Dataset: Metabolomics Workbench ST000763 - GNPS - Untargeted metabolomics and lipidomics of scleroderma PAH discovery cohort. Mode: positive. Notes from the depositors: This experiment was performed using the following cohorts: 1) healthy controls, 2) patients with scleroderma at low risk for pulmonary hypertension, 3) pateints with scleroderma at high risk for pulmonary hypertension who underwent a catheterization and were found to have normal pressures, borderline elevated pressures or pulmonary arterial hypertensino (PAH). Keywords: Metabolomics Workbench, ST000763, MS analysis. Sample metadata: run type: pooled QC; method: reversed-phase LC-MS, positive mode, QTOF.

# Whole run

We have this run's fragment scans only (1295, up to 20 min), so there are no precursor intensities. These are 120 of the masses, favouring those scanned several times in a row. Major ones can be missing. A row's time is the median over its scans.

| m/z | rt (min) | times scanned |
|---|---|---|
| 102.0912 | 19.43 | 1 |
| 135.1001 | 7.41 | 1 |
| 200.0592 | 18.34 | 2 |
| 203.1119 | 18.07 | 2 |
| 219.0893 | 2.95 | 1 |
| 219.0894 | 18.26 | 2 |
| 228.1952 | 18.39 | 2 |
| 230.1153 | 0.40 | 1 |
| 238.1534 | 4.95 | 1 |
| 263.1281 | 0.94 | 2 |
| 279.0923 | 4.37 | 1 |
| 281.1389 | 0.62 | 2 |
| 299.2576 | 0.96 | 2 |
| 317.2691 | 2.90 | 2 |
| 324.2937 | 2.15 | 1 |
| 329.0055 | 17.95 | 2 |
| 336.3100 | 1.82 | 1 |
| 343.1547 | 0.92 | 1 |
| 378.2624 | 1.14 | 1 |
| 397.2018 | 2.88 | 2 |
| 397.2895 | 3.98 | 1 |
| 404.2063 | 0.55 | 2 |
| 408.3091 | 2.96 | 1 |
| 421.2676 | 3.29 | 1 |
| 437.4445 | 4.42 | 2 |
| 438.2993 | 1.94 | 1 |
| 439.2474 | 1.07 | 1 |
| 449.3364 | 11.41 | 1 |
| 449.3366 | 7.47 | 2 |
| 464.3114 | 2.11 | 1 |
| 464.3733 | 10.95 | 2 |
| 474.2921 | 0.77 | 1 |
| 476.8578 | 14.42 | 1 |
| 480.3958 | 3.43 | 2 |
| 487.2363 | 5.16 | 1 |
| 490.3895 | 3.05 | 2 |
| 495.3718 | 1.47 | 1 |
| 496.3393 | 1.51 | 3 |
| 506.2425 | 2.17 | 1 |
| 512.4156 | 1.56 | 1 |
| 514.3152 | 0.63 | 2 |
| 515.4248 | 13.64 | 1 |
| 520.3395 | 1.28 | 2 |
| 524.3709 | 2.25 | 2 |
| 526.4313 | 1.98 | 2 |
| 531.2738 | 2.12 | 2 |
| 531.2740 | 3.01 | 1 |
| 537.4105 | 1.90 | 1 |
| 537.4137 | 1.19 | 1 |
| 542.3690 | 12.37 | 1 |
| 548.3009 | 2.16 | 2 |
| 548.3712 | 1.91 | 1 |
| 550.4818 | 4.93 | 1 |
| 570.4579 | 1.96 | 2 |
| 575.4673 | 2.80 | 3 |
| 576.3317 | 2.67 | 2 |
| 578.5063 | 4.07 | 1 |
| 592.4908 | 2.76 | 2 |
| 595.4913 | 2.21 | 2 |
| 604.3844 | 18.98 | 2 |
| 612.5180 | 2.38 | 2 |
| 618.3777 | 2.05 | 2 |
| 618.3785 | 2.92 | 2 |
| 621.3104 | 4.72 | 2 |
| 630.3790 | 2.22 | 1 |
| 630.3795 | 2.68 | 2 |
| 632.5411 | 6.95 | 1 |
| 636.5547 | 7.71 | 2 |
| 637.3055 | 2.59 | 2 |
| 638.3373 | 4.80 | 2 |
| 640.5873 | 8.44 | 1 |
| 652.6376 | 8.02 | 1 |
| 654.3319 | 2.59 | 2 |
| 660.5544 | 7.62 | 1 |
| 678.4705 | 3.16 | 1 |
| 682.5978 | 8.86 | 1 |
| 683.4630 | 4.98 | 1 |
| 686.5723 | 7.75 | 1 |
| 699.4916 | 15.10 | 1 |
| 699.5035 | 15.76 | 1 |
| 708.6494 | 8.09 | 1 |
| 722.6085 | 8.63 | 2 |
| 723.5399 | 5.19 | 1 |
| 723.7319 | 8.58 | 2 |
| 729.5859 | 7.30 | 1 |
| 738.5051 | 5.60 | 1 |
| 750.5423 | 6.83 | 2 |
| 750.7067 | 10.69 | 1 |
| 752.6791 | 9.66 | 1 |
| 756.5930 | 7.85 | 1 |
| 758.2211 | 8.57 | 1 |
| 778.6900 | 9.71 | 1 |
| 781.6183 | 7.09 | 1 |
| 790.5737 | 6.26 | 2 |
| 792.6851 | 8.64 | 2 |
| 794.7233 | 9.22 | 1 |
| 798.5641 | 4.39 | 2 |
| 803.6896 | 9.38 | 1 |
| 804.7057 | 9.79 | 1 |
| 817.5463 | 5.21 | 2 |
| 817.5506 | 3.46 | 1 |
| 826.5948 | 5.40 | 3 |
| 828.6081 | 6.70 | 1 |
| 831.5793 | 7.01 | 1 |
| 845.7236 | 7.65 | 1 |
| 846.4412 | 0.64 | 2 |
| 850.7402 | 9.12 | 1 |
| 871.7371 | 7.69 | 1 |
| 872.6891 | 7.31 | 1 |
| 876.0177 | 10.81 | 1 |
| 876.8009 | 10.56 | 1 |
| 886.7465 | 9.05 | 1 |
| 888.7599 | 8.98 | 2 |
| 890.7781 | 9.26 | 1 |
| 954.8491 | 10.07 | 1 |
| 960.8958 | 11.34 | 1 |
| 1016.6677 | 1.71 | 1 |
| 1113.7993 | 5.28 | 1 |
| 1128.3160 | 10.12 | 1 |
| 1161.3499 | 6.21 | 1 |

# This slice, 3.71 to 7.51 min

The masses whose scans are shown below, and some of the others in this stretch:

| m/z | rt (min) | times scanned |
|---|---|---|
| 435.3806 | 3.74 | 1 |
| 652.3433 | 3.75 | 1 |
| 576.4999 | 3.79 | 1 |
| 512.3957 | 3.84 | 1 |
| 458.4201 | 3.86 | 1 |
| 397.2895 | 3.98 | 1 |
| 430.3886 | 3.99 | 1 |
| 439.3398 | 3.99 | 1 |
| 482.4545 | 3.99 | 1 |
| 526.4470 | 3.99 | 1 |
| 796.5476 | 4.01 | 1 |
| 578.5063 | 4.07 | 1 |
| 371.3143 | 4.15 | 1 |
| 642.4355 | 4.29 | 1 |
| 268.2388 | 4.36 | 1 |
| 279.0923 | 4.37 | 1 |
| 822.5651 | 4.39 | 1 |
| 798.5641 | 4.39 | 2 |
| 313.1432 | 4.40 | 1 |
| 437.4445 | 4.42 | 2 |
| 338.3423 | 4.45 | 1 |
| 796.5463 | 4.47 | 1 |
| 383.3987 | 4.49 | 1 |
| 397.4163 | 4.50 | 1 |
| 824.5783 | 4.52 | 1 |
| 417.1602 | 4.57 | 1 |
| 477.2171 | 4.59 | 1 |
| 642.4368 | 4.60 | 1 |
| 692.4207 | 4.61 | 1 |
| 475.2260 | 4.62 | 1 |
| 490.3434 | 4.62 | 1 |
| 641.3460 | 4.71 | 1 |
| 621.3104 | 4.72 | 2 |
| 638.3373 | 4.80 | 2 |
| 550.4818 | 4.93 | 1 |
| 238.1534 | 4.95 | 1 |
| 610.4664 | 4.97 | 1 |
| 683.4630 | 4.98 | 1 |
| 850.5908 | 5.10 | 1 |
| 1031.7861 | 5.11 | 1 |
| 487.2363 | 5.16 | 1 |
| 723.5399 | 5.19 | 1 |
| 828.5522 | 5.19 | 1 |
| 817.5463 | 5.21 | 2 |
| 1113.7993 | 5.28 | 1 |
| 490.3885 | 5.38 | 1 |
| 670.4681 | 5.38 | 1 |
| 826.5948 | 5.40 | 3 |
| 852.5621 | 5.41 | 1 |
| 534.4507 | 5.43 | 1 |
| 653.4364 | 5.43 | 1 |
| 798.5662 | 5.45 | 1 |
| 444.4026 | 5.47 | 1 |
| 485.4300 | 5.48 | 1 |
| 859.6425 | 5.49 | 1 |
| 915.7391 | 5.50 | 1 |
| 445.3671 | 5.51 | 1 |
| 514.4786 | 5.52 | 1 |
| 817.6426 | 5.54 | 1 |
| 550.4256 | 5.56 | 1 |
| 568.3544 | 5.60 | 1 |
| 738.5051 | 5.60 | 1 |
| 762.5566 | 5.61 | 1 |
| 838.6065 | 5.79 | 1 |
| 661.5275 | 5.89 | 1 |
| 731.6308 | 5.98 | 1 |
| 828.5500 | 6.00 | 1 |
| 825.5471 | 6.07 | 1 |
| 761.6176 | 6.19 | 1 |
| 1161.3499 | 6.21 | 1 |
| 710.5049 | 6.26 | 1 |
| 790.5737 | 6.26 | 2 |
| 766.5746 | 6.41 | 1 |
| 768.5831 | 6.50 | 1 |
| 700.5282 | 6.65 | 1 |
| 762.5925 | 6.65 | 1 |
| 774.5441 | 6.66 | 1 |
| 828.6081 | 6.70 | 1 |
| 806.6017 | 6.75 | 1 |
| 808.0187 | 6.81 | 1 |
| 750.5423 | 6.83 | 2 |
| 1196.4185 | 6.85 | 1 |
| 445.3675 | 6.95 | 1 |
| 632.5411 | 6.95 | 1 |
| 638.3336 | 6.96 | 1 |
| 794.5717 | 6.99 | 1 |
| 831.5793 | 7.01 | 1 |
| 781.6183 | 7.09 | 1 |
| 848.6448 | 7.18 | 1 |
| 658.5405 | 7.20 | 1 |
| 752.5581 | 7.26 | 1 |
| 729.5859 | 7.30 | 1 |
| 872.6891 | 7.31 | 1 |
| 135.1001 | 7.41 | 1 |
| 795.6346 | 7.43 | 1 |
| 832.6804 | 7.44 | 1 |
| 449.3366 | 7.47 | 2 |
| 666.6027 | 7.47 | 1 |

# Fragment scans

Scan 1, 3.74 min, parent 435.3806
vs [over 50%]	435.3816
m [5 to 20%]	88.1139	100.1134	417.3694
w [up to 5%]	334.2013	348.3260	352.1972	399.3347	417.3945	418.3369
Tentative composition C26H52NaO3+. Another ion of the same compound would help confirm this.

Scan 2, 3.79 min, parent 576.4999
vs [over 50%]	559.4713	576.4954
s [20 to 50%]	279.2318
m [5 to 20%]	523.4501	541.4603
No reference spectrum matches. Tentative formulas, best first: C36H66NO4+ 0.78. If right, neutral C36H62O4, [M+NH4]+.

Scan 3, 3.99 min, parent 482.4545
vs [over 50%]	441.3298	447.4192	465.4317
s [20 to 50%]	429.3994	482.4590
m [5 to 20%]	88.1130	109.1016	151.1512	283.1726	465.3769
Ion C30H60NO3+, likely [M+NH4]+ of C30H56O3; structure open.
Candidates for C30H56O3 [M+NH4]+, with the chance of each: 4-hydroxy-5-methyl-3-[(Z)-pentacos-16-enyl]oxolan-2-one, CCCCCCCCC=CCCCCCCCCCCCCCCCC1C(=O)OC(C)C1O, p=18%; O=C1CCCCCCCCCCCCCCCCCCCCCCCCC(=O)OCCCC1 (in silico), p=7%; 3-hexacosyloxolane-2,5-dione, CCCCCCCCCCCCCCCCCCCCCCCCCCC1CC(=O)OC1=O, p=4%; not listed, p=71%

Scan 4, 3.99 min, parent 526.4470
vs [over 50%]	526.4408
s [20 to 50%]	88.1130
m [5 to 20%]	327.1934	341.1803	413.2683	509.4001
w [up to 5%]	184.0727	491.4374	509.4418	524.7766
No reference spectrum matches. Tentative formulas, best first: C31H60NO5+ 0.09. Fragments with one fitting formula: 88.1130 C5H14N+.

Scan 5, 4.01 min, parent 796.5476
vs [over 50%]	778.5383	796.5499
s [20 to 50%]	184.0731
Ion C44H79NO9P+, likely [M+H]+ of C44H78NO9P; structure open. Class: Glycerophospholipids.

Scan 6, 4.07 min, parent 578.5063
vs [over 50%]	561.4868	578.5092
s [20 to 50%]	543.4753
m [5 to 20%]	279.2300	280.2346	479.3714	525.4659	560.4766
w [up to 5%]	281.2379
Tentative composition C36H66NO4+. What was isolated is the M+2 isotope of that ion.

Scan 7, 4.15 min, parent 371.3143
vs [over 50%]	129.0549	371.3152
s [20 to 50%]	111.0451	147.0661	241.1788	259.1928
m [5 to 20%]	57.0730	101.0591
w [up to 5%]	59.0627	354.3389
Composition C22H43O4+; not identified further. A better scan would help confirm this.

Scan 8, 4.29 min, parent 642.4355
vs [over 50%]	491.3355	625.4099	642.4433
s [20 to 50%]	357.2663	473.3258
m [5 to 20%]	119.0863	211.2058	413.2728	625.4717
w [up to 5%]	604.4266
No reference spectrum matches. Tentative formulas, best first: C38H60NO7+ 0.87. Mass differences fit NH3 to 625.4099. Fragments with one fitting formula: 119.0863 C9H11+.

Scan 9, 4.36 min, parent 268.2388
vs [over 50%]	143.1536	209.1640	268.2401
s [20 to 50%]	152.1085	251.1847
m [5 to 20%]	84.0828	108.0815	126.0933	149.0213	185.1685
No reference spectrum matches. No formula scored well. Fragments with one fitting formula: 108.0815 C7H10N+.

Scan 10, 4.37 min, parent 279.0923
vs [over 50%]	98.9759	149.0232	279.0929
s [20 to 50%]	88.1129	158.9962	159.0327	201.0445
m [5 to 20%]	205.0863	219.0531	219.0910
Composition C18H16OP+; not identified further. Much of the strong signal is not assigned to this ion.

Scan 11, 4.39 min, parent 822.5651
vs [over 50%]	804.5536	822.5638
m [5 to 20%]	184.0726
Likely the lipid PC 38:6;O (C46H80NO9P, [M+H]+).

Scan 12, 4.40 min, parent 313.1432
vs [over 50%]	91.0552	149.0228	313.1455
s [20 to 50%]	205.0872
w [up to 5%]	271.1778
[M+H]+ of C19H20O4; probably Benzyl butyl phthalate, CCCCOC(=O)c1ccccc1C(=O)OCc1ccccc1 or a near isomer. Class: Benzene and substituted derivatives.
Candidates for C19H20O4 [M+H]+, with the chance of each: Benzyl butyl phthalate, CCCCOC(=O)c1ccccc1C(=O)OCc1ccccc1, p=45%; not listed, p=55%

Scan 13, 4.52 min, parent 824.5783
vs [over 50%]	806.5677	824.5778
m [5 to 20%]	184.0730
Tentatively the lipid PC O-38:6;O2 (C46H82NO9P, [M+H]+).

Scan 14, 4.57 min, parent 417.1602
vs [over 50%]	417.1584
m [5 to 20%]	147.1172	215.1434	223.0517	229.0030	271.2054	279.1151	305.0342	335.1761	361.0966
Ion C19H31O6P2+, likely [M+H]+ of C19H30O6P2; structure open.
Candidates for C19H30O6P2 [M+H]+, with the chance of each: CC(C)(C)c1ccc(OP2OCC3(COP(O)OC3)CO2)c(C(C)(C)C)c1, p=49%; not listed, p=51%

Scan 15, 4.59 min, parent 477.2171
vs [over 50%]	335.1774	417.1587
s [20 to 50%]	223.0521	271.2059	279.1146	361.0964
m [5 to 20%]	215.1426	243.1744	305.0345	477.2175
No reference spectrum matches. Tentative formulas, best first: C31H29N2O3+ 0.40.

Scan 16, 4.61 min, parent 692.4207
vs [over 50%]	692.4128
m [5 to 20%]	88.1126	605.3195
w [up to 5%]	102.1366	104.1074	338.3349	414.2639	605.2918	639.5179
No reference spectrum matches. No formula scored well. Fragments with one fitting formula: 104.1074 C5H14NO+, 88.1126 C5H14N+.

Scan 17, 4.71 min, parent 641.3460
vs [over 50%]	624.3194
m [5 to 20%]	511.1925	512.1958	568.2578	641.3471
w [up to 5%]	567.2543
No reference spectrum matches. No formula scored well. Mass differences fit NH3 to 624.3194.

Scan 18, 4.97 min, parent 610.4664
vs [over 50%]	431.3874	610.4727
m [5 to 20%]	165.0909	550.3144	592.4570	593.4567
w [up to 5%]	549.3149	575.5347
[M+NH4]+ of C35H60O7; a weak lead is Cc1c(C)c2c(c(C)c1OC1OC(CO)C(O)C(O)C1O)CCC(C)(CCCC(C)CCCC(C)CCCC(C)C)O2 or something close to it. Class: Prenol lipids. A better scan would help confirm this.

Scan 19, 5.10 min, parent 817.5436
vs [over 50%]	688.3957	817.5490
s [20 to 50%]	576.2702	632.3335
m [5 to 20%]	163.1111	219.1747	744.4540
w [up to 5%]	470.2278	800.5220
Tentative composition C48H73N4O7+. A better scan would help confirm this.

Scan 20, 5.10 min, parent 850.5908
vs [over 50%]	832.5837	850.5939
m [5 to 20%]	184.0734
Likely the lipid PC 40:6;O (C48H84NO9P, [M+H]+).

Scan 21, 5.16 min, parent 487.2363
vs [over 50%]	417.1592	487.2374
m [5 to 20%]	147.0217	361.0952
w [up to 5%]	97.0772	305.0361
Ion C24H41O6P2+, likely [M+H]+ of C24H40O6P2; structure open.
Candidates for C24H40O6P2 [M+H]+, with the chance of each: CC(C)(C)COP1OCC2(CO1)COP(Oc1ccc(C(C)(C)C)cc1C(C)(C)C)OC2 (in silico), p=20%; not listed, p=80%

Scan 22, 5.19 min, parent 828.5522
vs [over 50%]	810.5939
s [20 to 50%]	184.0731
Tentative composition C48H79NO8P+.

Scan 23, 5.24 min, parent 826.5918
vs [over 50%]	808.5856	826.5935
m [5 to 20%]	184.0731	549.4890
Ion C46H85NO9P+, likely [M+H]+ of C46H84NO9P; structure open.

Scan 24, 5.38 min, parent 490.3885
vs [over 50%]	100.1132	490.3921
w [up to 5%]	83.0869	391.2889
Ion C30H52NO4+, likely [M+H]+ of C30H51NO4; structure open. A better scan would help confirm this.

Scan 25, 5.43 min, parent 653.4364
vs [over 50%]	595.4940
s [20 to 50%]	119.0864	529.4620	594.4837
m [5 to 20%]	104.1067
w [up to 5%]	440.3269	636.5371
Tentative composition C40H61O7+. Another ion of the same compound would help confirm this.

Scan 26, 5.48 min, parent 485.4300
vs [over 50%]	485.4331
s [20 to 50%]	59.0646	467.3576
Composition C28H57N2O4+; not identified further. Another ion of the same compound would help confirm this.

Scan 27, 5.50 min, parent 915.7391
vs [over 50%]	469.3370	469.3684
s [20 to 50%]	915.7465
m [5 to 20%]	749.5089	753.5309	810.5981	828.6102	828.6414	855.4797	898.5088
Tentative composition C58H100NaO6+. A better scan would help confirm this.

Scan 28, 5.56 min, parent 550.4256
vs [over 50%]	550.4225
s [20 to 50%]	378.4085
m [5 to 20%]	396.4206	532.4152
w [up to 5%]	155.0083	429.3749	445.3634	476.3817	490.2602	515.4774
Ion C29H61NO6P+, likely [M+H]+ of C29H60NO6P; structure open.

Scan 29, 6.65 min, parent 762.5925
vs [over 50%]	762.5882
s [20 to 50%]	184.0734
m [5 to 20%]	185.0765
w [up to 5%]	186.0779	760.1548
Tentatively the lipid PC 34:1 (C42H82NO8P, [M+H]+). What was isolated is the M+2 isotope of that ion.

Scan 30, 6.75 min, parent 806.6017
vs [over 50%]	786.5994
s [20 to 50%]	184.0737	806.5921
Tentative composition C47H85NO7P+. A better scan would help confirm this. Much of the strong signal is not assigned to this ion.

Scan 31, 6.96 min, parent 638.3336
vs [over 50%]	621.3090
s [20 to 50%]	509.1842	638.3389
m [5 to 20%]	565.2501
Tentative composition C33H54NO7P2+.
Candidates for C33H50O7P2 [M+NH4]+, with the chance of each: CC(C)(C)c1ccc(OP2OCC3(CO2)COP(=O)(Oc2ccc(C(C)(C)C)cc2C(C)(C)C)OC3)c(C(C)(C)C)c1, p=39%; not listed, p=61%

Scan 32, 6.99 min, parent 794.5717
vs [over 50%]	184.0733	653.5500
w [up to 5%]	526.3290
Tentative composition C45H81NO8P+.

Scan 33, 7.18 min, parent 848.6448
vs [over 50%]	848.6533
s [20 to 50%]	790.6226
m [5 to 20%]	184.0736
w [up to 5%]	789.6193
Tentatively the lipid PC O-42:7 (C50H88NO7P, [M+H]+). What was isolated is the M+2 isotope of that ion.

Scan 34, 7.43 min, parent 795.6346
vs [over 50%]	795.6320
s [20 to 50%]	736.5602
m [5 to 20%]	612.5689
Ion C44H89N2NaO6P+, likely [M+Na]+ of C44H89N2O6P; structure open. Class: Sphingolipids.

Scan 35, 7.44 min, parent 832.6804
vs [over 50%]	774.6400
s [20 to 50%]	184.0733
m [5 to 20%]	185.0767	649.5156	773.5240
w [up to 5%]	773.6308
Ion C47H95NO8P+, likely [M+H]+ of C47H94NO8P; structure open. A better scan would help confirm this.

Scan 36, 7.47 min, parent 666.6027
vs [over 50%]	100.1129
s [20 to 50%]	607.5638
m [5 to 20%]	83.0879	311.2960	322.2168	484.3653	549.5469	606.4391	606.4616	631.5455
Tentative composition C41H80NO5+.

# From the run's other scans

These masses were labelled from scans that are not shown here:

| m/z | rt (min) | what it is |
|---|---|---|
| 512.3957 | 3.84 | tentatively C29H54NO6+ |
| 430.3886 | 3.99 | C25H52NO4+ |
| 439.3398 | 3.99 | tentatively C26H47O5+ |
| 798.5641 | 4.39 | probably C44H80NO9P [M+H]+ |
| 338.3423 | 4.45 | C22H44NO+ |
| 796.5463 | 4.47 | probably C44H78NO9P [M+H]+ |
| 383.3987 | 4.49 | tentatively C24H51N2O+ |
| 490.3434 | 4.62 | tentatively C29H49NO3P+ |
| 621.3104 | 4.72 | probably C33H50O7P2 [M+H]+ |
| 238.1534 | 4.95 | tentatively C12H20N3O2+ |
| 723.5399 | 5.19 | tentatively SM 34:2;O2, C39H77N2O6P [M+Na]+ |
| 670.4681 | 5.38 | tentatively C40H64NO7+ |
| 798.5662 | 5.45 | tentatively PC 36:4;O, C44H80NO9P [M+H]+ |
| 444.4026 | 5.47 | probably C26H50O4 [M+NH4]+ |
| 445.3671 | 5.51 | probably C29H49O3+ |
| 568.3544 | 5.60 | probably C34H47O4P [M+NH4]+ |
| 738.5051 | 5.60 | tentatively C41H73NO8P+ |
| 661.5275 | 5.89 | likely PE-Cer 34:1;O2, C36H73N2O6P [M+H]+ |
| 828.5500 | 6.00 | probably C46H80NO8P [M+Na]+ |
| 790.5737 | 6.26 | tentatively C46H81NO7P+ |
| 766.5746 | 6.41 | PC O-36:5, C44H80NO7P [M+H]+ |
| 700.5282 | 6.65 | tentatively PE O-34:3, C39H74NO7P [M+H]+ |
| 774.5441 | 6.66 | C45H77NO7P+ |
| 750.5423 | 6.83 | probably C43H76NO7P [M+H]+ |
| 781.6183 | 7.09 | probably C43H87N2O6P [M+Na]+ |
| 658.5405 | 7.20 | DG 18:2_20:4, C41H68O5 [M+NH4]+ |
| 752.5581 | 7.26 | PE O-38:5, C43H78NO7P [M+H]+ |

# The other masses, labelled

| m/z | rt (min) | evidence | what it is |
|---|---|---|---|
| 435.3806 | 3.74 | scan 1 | tentatively C26H52NaO3+ |
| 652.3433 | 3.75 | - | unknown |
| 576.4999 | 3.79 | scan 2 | unknown |
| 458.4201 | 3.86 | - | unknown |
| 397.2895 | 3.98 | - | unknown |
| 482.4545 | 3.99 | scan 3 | probably C30H56O3 [M+NH4]+ |
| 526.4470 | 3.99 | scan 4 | unknown |
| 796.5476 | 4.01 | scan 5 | probably C44H78NO9P [M+H]+ |
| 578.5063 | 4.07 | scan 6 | perhaps an isotope peak of C36H66NO4+ |
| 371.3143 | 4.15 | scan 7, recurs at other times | probably C22H43O4+ (perhaps background, or a peak's tail) |
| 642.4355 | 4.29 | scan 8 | unknown |
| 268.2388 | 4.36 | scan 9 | unknown |
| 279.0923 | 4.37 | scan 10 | probably C18H16OP+ (the spectrum may be mixed) |
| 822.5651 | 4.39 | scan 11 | likely PC 38:6;O, C46H80NO9P [M+H]+ |
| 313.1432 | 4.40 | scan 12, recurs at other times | likely Benzyl butyl phthalate or an isomer, C19H20O4 [M+H]+, usually a lab contaminant (perhaps background, or a peak's tail) |
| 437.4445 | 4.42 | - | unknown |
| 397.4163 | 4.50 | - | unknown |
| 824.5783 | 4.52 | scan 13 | tentatively PC O-38:6;O2, C46H82NO9P [M+H]+ |
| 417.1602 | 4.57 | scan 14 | probably C19H30O6P2 [M+H]+ |
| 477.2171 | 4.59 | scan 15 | unknown |
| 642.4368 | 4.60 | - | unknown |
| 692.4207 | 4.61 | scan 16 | unknown |
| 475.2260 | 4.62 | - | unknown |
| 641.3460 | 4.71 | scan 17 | unknown |
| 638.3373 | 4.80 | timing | probably [M+NH4]+ of the molecule that gives 621.3104 (C33H50O7P2) |
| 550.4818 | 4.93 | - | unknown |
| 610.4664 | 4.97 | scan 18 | tentatively Cc1c(C)c2c(c(C)c1OC1OC(CO)C(O)C(O)C1O)CCC(C)(CCCC(C)CCCC(C)CCCC(C)C)O2 or an isomer, C35H60O7 [M+NH4]+ |
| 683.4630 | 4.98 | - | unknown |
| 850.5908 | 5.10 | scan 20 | likely PC 40:6;O, C48H84NO9P [M+H]+ |
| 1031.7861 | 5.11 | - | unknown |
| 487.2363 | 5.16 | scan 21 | probably C24H40O6P2 [M+H]+ |
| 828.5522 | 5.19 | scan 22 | tentatively C48H79NO8P+ |
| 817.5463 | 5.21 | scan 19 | tentatively C48H73N4O7+ |
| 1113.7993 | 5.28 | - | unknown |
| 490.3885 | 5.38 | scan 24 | probably C30H51NO4 [M+H]+ |
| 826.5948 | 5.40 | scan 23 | probably C46H84NO9P [M+H]+ |
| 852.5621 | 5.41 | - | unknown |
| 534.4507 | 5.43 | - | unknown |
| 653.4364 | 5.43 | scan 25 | tentatively C40H61O7+ |
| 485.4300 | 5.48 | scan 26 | probably C28H57N2O4+ |
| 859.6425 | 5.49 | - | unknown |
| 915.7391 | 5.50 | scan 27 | tentatively C58H100NaO6+ |
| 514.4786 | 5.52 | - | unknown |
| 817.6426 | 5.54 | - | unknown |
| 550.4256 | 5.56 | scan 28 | probably C29H60NO6P [M+H]+ |
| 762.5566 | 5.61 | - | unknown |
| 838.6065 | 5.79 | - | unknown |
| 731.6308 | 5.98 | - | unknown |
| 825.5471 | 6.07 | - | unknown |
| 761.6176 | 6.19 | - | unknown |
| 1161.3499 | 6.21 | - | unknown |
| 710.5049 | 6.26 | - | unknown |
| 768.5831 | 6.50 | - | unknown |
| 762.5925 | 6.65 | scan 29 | perhaps an isotope peak of C42H83NO8P+ |
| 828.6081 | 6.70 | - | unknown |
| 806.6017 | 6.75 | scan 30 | tentatively C47H85NO7P+ (the spectrum may be mixed) |
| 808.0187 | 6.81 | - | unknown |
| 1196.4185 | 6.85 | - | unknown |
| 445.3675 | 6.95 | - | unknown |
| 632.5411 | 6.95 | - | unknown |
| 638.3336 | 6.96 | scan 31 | tentatively C33H54NO7P2+ |
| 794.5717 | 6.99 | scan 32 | tentatively C45H81NO8P+ |
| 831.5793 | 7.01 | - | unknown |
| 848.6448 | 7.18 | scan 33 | perhaps an isotope peak of C50H89NO7P+ |
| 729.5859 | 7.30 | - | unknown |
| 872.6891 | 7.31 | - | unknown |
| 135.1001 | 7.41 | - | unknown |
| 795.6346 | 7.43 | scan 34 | probably C44H89N2O6P [M+Na]+ |
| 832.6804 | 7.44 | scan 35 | probably C47H94NO8P [M+H]+ |
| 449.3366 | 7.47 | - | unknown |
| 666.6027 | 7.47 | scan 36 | tentatively C41H80NO5+ |

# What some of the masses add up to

- At 4.72 min, 2 masses probably come from one molecule, C33H50O7P2: 621.3104 [M+H]+ and 638.3373 [M+NH4]+.